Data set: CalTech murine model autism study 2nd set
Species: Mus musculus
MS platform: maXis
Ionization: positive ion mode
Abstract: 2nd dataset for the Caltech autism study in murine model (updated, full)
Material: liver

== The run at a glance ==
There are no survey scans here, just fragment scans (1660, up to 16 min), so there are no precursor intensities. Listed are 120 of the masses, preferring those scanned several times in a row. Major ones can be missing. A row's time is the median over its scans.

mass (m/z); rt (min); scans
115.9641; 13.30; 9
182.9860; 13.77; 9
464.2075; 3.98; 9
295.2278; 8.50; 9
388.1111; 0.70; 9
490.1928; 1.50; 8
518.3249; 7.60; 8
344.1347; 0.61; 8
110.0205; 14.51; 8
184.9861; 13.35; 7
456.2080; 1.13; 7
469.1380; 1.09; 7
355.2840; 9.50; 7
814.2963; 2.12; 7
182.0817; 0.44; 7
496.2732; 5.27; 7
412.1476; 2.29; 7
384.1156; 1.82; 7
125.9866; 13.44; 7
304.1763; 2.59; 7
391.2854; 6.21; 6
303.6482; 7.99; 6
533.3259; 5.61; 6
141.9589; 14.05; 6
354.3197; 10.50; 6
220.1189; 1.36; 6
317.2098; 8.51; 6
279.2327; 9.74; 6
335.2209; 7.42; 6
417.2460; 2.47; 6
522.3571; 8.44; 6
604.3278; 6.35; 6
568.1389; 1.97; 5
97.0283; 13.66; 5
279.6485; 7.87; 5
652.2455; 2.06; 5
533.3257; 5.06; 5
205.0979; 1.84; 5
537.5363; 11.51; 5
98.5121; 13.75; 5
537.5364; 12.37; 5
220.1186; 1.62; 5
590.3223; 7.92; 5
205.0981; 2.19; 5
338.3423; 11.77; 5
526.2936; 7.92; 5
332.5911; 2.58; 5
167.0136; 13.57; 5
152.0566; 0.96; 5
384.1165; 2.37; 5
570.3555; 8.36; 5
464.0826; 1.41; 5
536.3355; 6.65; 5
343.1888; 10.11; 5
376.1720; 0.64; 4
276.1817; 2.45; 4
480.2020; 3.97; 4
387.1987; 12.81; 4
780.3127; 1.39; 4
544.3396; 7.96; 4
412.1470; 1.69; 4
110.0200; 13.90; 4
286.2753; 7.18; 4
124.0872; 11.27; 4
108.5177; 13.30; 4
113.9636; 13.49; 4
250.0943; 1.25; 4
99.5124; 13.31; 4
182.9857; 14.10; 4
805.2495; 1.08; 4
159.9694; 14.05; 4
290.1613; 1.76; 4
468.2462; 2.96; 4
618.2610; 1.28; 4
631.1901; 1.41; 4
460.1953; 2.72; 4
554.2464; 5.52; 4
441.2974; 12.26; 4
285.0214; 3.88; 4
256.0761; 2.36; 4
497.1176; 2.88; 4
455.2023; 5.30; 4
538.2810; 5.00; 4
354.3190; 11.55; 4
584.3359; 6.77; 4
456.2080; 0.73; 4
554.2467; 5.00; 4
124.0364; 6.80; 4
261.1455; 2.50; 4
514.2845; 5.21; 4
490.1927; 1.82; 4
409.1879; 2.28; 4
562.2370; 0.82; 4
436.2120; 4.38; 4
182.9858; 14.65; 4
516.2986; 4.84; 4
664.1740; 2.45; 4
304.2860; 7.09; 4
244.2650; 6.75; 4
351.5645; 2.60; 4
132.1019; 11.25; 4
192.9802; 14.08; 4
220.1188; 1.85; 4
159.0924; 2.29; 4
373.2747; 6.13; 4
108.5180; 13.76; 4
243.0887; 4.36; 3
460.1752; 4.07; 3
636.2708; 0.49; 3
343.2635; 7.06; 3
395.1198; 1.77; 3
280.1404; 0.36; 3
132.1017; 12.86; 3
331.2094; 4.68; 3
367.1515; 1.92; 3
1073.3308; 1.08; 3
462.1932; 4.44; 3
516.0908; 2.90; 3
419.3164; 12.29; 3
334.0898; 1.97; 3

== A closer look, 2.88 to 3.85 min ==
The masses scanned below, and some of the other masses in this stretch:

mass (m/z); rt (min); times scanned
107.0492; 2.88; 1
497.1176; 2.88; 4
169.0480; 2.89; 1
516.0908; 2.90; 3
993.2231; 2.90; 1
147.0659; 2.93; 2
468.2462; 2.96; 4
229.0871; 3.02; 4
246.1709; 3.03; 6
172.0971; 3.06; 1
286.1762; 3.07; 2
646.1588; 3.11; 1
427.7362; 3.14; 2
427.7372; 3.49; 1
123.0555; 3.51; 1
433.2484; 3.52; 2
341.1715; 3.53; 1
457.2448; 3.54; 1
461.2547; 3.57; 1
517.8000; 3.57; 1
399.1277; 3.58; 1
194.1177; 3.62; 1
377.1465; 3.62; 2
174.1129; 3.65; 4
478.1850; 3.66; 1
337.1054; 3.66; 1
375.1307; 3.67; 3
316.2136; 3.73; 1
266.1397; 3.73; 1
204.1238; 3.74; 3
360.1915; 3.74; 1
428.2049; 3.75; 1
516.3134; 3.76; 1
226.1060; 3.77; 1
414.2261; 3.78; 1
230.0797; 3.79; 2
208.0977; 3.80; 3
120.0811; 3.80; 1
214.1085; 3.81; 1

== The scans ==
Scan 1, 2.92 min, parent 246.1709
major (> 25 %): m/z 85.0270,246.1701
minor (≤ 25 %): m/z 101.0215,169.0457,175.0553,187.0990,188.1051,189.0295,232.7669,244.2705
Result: The ion is C12H24NO4+. This scan alone may not settle the call.

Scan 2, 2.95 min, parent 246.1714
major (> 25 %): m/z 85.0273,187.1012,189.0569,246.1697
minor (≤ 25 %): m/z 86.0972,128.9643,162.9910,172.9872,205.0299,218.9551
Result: Tentative composition C12H24NO4+.

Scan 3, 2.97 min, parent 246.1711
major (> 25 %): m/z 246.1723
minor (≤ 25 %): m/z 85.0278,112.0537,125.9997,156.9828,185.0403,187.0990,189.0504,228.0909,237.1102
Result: The ion is C12H24NO4+.

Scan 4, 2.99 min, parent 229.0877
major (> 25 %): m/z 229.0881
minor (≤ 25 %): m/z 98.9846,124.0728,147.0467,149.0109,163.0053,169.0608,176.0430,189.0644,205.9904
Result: Tentative composition C14H13O3+. This scan alone may not settle the call.

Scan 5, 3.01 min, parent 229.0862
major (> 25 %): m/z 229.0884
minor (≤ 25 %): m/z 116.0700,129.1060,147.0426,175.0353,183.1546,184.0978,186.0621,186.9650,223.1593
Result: Tentative composition C14H13O3+. This scan alone may not settle the call.

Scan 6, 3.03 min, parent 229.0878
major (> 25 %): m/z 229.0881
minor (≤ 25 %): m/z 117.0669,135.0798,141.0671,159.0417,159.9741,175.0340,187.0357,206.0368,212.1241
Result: Tentative composition C14H13O3+. This scan alone may not settle the call.

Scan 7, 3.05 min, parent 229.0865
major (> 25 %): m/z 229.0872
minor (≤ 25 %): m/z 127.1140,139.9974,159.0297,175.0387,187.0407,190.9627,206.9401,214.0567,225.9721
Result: Tentative composition C14H13O3+.

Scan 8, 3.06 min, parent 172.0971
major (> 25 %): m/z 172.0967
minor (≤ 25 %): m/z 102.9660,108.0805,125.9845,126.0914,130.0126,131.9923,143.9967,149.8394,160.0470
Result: Tentative composition C8H14NO3+.

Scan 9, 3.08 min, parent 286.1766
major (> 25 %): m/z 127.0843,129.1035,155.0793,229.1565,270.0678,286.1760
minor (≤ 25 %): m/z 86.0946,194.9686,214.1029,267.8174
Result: Tentative composition C13H24N3O4+.

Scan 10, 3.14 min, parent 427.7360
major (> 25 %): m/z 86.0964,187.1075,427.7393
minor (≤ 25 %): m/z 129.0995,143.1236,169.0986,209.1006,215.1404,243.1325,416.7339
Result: By mass alone: 86.0964 C5H12N+. Possible markers: 86.0964 (leucine or isoleucine immonium).

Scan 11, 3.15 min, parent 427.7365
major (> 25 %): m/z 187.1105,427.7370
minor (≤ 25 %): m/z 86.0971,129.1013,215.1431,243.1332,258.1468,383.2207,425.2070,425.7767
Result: By mass alone: 86.0971 C5H12N+. Possible markers: 86.0971 (leucine or isoleucine immonium).

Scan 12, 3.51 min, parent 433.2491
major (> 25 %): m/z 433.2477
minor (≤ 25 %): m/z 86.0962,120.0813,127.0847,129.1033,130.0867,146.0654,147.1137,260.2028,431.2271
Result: By mass alone: 129.1033 C6H13N2O+, 120.0813 C8H10N+, 86.0962 C5H12N+. Possible markers: 120.0813 (phenylalanine immonium), 86.0962 (leucine or isoleucine immonium).

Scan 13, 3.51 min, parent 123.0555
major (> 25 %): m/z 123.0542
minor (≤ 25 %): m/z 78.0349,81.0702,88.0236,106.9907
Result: C6H7N2O+; most likely C6H6N2O as [M+H]+. No structure assigned.

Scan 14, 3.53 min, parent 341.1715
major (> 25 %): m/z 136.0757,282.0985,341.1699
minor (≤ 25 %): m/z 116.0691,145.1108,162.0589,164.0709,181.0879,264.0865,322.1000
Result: Mass differences fit C3H9N to 282.0985.

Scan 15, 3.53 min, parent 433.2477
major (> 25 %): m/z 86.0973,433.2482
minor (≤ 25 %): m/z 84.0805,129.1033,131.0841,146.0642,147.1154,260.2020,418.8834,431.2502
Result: By mass alone: 129.1033 C6H13N2O+, 86.0973 C5H12N+, 84.0805 C5H10N+. Possible markers: 86.0973 (leucine or isoleucine immonium), 84.0805 (lysine or pipecolate immonium).

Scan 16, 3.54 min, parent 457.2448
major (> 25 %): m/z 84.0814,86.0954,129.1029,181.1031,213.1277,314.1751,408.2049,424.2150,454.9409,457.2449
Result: By mass alone: 84.0814 C5H10N+. Possible markers: 84.0814 (lysine or pipecolate immonium). Candidate ion formulas, none certain: C24H33N4O5+, score 0.20.

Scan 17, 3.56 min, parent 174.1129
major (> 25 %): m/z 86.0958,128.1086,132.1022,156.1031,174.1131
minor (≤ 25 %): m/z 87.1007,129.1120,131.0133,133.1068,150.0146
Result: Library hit: N-acetyl-l-leucine; C8H15NO3; [M+H]+; CC(C)CC(NC(C)=O)C(=O)O. Stereochemistry is not determined. Class: Carboxylic acids and derivatives.
Peaks: 86.0958 C5H12N+ loss of C3H4O3; 128.1086 C7H14NO+ loss of CH2O2; 132.1022 C6H14NO2+ loss of C2H2O; 156.1031 C8H14NO2+ loss of H2O; 174.1131 C8H16NO3+ (precursor)

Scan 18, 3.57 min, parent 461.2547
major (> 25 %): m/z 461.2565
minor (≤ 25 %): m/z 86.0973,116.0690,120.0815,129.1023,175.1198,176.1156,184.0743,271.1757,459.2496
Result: By mass alone: 120.0815 C8H10N+, 86.0973 C5H12N+. Possible markers: 120.0815 (phenylalanine immonium).

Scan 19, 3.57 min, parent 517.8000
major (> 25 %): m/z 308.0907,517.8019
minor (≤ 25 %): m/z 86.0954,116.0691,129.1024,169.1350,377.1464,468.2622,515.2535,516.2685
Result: By mass alone: 169.1350 C9H17N2O+.

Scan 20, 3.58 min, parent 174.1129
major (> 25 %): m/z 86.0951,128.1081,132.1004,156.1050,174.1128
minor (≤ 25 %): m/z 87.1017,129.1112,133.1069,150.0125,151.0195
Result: Level 2: N-acetyl-l-leucine | C8H15NO3 | [M+H]+ | CC(=O)NC(CC(C)C)C(=O)O A positional isomer or stereoisomer could give the same spectrum. Belongs to Organic acids and derivatives > Carboxylic acids and derivatives.
Peaks: 128.1081 C7H14NO+ loss of CH2O2; 174.1128 C8H16NO3+ (precursor)

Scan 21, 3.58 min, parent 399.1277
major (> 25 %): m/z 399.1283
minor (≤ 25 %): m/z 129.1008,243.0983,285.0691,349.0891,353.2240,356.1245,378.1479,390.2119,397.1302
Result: The ion is C17H20N4NaO6+. Another ion of the same compound would help confirm this.

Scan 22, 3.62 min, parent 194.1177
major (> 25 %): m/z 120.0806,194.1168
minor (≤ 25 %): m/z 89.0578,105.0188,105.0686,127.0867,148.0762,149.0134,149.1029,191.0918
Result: C11H16NO2+; most likely C11H15NO2 as [M+H]+. No structure assigned.
Peaks: 120.0806 C8H10N+ loss of C3H6O2; 148.0762 C9H10NO+ loss of C2H6O; 194.1168 C11H16NO2+ (precursor)

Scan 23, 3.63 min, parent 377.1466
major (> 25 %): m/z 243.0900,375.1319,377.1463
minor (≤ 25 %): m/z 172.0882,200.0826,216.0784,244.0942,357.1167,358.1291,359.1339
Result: [M+H]+ of C17H20N4O6; best candidate, uncertain: Riboflavin, Cc1cc2nc3c(=O)[nH]c(=O)nc-3n(CC(O)C(O)C(O)CO)c2cc1C.

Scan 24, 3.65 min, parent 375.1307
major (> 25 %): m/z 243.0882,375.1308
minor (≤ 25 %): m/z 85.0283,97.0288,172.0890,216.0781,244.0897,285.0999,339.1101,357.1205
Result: C17H19N4O6+; most likely C17H18N4O6 as [M+H]+. No structure assigned. Likely class: Pteridines and derivatives.
Structure candidates for C17H18N4O6 [M+H]+, most likely first: 0.27 Cc1cc2nc3c(=O)[nH]c(=O)nc-3n(CC(O)C(O)C(=O)CO)c2cc1C; 0.06 Cc1cc2nc3c(=O)[nH]c(=O)nc-3n(CC3OC(O)C(O)C3O)c2cc1C; 0.67 other
Peaks: 85.0283 C4H5O2+; 97.0288 C5H5O2+; 172.0890 C12H12O+•; 216.0781 C11H10N3O2+ loss of C6H9NO4; 243.0882 C12H11N4O2+ loss of C5H8O4; 285.0999 C14H13N4O3+ loss of C3H6O3; 339.1101 C17H15N4O4+ loss of 2 H2O; 357.1205 C17H17N4O5+ loss of H2O; 375.1308 C17H19N4O6+ (precursor)

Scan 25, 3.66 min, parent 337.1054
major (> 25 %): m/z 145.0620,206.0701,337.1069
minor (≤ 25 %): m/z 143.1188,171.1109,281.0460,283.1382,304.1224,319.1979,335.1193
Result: Tentative composition C20H17O5+. This scan alone may not settle the call. Much of the strong signal is not assigned to this ion.

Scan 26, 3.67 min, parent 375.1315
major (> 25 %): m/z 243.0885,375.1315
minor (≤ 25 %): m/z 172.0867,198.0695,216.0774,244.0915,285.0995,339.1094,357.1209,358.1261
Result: C17H19N4O6+; most likely C17H18N4O6 as [M+H]+. No structure assigned. Likely class: Pteridines and derivatives.
Structure candidates for C17H18N4O6 [M+H]+, most likely first: 0.27 Cc1cc2nc3c(=O)[nH]c(=O)nc-3n(CC(O)C(O)C(=O)CO)c2cc1C; 0.06 Cc1cc2nc3c(=O)[nH]c(=O)nc-3n(CC3OC(O)C(O)C3O)c2cc1C; 0.67 other
Peaks: 172.0867 C10H10N3+; 216.0774 C11H10N3O2+ loss of C6H9NO4; 243.0885 C12H11N4O2+ loss of C5H8O4; 285.0995 C14H13N4O3+ loss of C3H6O3; 339.1094 C17H15N4O4+ loss of 2 H2O; 357.1209 C17H17N4O5+ loss of H2O; 375.1315 C17H19N4O6+ (precursor)

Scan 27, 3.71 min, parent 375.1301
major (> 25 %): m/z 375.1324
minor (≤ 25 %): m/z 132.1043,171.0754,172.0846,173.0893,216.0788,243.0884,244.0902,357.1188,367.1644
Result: C17H19N4O6+; most likely C17H18N4O6 as [M+H]+. No structure assigned. Likely class: Pteridines and derivatives.
Structure candidates for C17H18N4O6 [M+H]+, most likely first: 0.19 Vitamin B2 aldehyde, Cc1cc2nc3c(=O)[nH]c(=O)nc-3n(CC(O)C(O)C(O)C=O)c2cc1C; 0.08 1-(a-ribofuranosyl)-lumichrome, Cc1cc2nc3c(=O)[nH]c(=O)n(C4OC(CO)C(O)C4O)c3nc2cc1C; 0.07 Cc1cc2nc3c(=O)[nH]c(=O)nc-3n(CC(O)C(O)C(=O)CO)c2cc1C; 0.66 other
Peaks: 243.0884 C12H11N4O2+ loss of C5H8O4; 357.1188 C17H17N4O5+ loss of H2O; 375.1324 C17H19N4O6+ (precursor)

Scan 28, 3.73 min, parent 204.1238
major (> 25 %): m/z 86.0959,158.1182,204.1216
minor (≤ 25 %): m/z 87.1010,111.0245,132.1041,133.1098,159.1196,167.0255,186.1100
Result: The ion is C9H18NO4+. Likely class: Carboxylic acids and derivatives.
Peaks: 86.0959 C5H12N+ loss of C4H6O4; 158.1182 C8H16NO2+ loss of CH2O2; 204.1216 C9H18NO4+ (precursor)

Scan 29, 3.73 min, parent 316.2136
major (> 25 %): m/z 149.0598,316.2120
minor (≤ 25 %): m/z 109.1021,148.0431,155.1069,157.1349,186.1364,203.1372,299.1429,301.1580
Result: Tentative composition C16H30NO5+. The call may need more than this one scan.

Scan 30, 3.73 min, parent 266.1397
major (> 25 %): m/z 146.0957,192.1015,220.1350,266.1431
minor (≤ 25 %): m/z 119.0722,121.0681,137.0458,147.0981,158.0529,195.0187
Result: Mass differences fit CH2O2 to 220.1350. Candidate ion formulas, none certain: C14H20NO4+, score 0.93. Top candidate: [M+H]+ of C14H19NO4. Under C14H20NO4+: fragments: 220.1350 C13H18NO2+, 192.1015 C11H14NO2+, 146.0957 C10H12N+.

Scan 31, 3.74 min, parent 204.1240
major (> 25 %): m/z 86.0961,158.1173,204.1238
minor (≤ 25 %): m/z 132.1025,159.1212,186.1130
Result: The ion is C9H18NO4+. Likely class: Carboxylic acids and derivatives.
Peaks: 86.0961 C5H12N+ loss of C4H6O4; 132.1025 C6H14NO2+ loss of C3H4O2; 158.1173 C8H16NO2+ loss of CH2O2; 186.1130 C9H16NO3+ loss of H2O; 204.1238 C9H18NO4+ (precursor)

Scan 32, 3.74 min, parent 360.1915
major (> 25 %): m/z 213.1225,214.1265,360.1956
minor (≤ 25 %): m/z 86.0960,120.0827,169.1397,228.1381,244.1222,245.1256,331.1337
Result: By mass alone: 86.0960 C5H12N+. Possible markers: 86.0960 (leucine or isoleucine immonium).

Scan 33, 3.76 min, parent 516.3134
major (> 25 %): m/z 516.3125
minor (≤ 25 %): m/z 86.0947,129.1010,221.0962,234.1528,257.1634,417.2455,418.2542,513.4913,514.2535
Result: Not annotated.

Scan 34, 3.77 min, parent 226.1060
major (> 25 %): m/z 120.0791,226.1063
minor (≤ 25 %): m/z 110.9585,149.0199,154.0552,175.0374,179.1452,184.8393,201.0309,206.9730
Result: Tentative composition C11H16NO4+. Another ion of the same compound would help confirm this.

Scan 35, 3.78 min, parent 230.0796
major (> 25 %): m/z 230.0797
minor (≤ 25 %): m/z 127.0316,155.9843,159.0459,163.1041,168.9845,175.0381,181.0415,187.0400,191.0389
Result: Tentative composition C11H13NNaO3+. Another ion of the same compound would help confirm this.

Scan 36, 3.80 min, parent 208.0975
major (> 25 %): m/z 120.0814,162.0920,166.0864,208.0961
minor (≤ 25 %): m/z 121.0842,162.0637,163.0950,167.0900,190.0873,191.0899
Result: [M+H]+ of N-acetylphenylalanine (C11H13NO3); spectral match. CC(=O)NC(Cc1ccccc1)C(=O)O. (Organic acids and derivatives > Carboxylic acids and derivatives).
Peaks: 120.0814 C8H10N+ phenylalanine immonium; 162.0920 C10H12NO+ loss of CH2O2; 166.0864 C9H12NO2+ loss of C2H2O; 190.0873 C11H12NO2+ loss of H2O; 208.0961 C11H14NO3+ (precursor)

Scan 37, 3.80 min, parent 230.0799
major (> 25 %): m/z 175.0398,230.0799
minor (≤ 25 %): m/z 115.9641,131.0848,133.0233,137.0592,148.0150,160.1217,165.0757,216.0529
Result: Appears at about the same time as scan 36, and together they fit one molecule, C11H13NO3, as [M+H]+ there and [M+Na]+ here. That would make the ion C11H13NNaO3+.

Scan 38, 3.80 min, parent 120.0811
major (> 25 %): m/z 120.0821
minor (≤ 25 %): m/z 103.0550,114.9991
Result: Tentative composition C8H10N+. Possibly formed in the source.
Peaks: 103.0550 C8H7+ loss of NH3; 120.0821 C8H10N+ (precursor)

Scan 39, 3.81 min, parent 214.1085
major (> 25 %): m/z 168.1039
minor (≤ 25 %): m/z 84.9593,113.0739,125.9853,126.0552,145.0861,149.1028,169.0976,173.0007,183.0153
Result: The ion is C10H16NO4+.

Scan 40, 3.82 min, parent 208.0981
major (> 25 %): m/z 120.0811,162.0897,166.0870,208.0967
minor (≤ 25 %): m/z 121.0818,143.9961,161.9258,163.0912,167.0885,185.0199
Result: Putatively N-acetylphenylalanine (C11H13NO3, [M+H]+): CC(=O)NC(Cc1ccccc1)C(=O)O. Belongs to Organic acids and derivatives / Carboxylic acids and derivatives.
Peaks: 120.0811 C8H10N+ phenylalanine immonium; 166.0870 C9H12NO2+ loss of C2H2O; 208.0967 C11H14NO3+ (precursor)

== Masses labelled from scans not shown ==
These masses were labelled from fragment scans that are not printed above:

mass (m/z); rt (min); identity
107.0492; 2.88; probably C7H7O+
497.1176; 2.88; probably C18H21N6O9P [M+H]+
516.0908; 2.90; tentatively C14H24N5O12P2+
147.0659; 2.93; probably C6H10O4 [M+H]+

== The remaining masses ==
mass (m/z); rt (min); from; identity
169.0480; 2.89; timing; probably [M+Na]+ of the molecule that gives 147.0659 (C6H10O4)
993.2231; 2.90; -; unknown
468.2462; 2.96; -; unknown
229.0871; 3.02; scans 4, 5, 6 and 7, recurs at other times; tentatively C14H13O3+ (perhaps background, or a peak's tail)
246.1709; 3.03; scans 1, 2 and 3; probably C12H24NO4+
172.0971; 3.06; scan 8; tentatively C8H14NO3+
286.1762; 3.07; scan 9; tentatively C13H24N3O4+
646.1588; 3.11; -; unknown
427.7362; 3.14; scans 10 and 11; unknown
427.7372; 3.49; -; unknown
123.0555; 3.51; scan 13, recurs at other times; probably C6H6N2O [M+H]+ (perhaps background, or a peak's tail)
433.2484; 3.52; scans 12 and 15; unknown
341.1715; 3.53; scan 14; unknown
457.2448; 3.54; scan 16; unknown
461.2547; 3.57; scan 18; unknown
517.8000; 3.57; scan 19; unknown
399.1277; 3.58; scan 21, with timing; probably [M+Na]+ of the molecule that gives 377.1465 (tentatively Riboflavin)
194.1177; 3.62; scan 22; probably C11H15NO2 [M+H]+
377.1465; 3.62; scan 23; tentatively Riboflavin, C17H20N4O6 [M+H]+
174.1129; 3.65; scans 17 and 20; putatively N-acetyl-l-leucine or an isomer, C8H15NO3 [M+H]+
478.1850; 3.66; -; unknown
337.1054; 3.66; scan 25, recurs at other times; tentatively C20H17O5+ (the spectrum may be mixed) (perhaps background, or a peak's tail)
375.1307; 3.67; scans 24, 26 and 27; probably C17H18N4O6 [M+H]+
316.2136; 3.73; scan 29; tentatively C16H30NO5+
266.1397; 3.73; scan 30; unknown
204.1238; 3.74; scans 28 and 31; C9H18NO4+
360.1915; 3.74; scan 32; unknown
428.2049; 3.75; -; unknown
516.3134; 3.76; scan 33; unknown
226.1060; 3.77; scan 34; tentatively C11H16NO4+
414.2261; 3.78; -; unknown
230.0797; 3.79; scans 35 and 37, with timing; probably [M+Na]+ of the molecule that gives 208.0977 (putatively N-acetylphenylalanine)
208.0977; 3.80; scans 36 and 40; putatively N-acetylphenylalanine, C11H13NO3 [M+H]+
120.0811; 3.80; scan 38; tentatively C8H10N+
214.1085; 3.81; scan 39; probably C10H16NO4+

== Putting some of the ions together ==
- At 2.93 min, 2 masses probably come from one molecule, C6H10O4: 147.0659 [M+H]+ and 169.0480 [M+Na]+.
- At 3.62 min, 2 masses probably come from one molecule, tentatively Riboflavin (C17H20N4O6): 377.1465 [M+H]+ and 399.1277 [M+Na]+.
- At 3.80 min, 2 masses probably come from one molecule, putatively N-acetylphenylalanine (C11H13NO3): 208.0977 [M+H]+ and 230.0797 [M+Na]+.